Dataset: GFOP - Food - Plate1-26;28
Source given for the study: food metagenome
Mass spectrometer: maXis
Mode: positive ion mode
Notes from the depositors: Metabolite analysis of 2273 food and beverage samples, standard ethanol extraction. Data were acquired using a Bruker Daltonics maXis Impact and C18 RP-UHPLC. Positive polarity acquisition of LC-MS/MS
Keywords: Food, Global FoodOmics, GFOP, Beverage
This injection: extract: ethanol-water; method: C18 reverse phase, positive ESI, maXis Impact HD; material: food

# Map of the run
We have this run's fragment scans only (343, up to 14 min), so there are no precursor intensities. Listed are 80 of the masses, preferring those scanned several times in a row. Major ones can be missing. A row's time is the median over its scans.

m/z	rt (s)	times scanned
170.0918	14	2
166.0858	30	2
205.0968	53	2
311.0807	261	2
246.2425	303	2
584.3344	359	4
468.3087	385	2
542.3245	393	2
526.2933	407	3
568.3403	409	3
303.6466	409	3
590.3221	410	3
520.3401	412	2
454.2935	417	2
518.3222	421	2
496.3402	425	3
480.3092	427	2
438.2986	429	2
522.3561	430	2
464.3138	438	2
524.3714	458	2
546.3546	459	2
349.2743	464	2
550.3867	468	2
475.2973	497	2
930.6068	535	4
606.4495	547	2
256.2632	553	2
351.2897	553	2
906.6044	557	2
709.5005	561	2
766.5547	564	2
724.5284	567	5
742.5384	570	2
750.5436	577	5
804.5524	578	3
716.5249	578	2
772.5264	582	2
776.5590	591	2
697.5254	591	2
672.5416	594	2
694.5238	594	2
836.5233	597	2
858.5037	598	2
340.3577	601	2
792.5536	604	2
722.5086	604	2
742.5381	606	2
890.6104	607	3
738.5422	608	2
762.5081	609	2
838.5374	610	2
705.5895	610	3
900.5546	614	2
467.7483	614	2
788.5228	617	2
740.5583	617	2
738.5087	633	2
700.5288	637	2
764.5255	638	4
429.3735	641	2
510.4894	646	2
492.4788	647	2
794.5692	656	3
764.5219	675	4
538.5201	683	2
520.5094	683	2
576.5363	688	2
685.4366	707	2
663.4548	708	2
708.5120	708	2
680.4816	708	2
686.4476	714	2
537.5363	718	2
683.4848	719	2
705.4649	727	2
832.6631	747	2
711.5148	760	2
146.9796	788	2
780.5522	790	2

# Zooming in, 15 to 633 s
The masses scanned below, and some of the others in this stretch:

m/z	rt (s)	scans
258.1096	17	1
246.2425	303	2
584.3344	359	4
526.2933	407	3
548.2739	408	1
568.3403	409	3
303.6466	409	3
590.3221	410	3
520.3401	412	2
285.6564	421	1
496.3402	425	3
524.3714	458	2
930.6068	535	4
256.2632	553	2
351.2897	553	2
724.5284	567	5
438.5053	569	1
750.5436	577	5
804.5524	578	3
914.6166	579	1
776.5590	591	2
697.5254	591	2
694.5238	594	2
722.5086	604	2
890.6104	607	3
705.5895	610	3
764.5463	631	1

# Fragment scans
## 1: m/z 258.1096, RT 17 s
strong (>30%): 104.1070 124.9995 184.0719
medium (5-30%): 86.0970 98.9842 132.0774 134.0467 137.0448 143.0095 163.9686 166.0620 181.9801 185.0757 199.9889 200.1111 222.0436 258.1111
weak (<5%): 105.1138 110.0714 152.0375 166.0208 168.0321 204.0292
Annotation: Ion formula C8H21NO6P+; adduct and structure open. Confidence 1.00.

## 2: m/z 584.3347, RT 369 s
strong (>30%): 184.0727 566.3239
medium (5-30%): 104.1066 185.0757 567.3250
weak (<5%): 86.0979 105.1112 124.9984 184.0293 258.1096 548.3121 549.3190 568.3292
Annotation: Assigned ions: 566.3239 C30H49NO7P+, 104.1066 C5H14NO+. Likely formula C30H50NO8P ([M+H]+, ion C30H51NO8P+). Confidence 0.95. Class: Glycerophospholipids.

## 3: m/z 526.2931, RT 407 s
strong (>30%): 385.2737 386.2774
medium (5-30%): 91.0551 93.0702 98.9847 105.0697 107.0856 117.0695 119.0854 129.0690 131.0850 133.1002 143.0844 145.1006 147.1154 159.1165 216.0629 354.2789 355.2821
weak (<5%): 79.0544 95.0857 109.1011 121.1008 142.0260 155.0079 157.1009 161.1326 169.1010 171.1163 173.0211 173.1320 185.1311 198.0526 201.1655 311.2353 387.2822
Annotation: Assigned ions: 385.2737 C25H37O3+, 354.2789 C24H36NO+, 145.1006 C11H13+, 133.1002 C10H13+, 131.0850 C10H11+, 119.0854 C9H11+. lysophosphatidylethanolamine; LPE 22:6; C27H44NO7P; [M+H]+.

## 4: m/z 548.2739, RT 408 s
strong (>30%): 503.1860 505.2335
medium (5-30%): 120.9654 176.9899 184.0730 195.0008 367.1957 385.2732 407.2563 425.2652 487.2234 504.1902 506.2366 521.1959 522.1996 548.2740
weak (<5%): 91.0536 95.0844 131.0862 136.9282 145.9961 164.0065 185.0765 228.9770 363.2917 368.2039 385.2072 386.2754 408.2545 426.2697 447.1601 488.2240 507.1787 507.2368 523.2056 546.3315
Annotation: Appears at about the same time as scan 3, and together they fit one molecule, C27H44NO7P, as [M+H]+ there and [M+Na]+ here. The ion is then C27H44NNaO7P+.

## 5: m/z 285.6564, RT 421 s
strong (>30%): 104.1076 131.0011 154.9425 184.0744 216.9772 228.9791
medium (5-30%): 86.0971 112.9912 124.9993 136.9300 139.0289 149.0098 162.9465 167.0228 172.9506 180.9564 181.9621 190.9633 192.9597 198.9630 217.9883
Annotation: Unassigned.

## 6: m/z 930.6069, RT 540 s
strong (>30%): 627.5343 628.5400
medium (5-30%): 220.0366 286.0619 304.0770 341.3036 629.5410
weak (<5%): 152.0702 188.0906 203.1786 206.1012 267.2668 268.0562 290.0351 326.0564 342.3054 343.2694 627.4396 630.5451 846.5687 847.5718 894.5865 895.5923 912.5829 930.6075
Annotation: Likely formula C49H88NO13P ([M+H]+, ion C49H89NO13P+). Confidence 0.89.

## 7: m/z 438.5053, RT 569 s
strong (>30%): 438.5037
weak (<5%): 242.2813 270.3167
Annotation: Ion formula probably C30H64N+. A better scan would help confirm this.

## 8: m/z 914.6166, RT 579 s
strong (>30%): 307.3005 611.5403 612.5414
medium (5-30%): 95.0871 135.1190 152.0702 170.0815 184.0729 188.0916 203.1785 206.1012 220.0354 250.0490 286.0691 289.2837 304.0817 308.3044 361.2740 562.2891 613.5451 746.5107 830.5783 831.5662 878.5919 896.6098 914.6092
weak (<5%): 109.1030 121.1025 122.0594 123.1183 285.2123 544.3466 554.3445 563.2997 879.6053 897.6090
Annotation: Ion formula probably C49H89NO12P+. Confidence 0.68.

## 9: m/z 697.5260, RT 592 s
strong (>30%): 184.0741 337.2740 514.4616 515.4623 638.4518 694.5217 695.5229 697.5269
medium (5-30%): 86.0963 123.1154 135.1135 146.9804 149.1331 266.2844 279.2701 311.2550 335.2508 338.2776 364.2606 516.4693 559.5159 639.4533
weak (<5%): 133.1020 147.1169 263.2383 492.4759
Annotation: Ion formula C37H75N2NaO6P+; adduct and structure open. Confidence 0.93. Class: Sphingolipids. A better scan would help confirm this.

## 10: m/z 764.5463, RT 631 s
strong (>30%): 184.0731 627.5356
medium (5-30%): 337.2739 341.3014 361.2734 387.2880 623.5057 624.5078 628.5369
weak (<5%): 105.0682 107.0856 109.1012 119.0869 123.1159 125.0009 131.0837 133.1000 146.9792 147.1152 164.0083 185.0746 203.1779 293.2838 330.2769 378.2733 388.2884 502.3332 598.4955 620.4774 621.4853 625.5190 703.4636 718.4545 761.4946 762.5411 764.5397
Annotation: Tentatively the lipid PS 34:0 (C40H78NO10P, [M+H]+). Confidence 0.62.

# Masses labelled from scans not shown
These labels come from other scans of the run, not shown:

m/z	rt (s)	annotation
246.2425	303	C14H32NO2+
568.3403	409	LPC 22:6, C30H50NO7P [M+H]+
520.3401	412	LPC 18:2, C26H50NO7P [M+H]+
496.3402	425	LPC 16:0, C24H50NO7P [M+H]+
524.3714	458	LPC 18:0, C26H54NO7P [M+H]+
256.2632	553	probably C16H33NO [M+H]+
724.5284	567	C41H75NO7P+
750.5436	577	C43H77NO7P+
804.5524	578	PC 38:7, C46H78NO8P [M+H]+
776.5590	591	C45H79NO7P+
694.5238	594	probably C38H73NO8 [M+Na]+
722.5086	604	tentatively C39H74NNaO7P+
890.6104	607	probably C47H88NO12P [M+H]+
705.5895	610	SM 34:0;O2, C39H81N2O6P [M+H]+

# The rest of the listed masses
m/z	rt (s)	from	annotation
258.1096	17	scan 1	C8H21NO6P+
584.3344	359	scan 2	probably C30H50NO8P [M+H]+
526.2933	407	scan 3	LPE 22:6, C27H44NO7P [M+H]+
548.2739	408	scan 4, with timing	probably [M+Na]+ of the molecule that gives 526.2933 (LPE 22:6)
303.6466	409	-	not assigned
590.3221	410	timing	probably [M+Na]+ of the molecule that gives 568.3403 (LPC 22:6)
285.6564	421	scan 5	not assigned
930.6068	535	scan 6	probably C49H88NO13P [M+H]+
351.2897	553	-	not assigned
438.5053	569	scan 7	tentatively C30H64N+
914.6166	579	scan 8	tentatively C49H89NO12P+
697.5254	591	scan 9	probably C37H75N2NaO6P+
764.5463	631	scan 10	tentatively PS 34:0, C40H78NO10P [M+H]+

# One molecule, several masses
- At 407 s, 2 masses probably come from one molecule, LPE 22:6 (C27H44NO7P): 526.2933 [M+H]+ and 548.2739 [M+Na]+.
- At 409 s, 2 masses probably come from one molecule, LPC 22:6 (C30H50NO7P): 568.3403 [M+H]+ and 590.3221 [M+Na]+.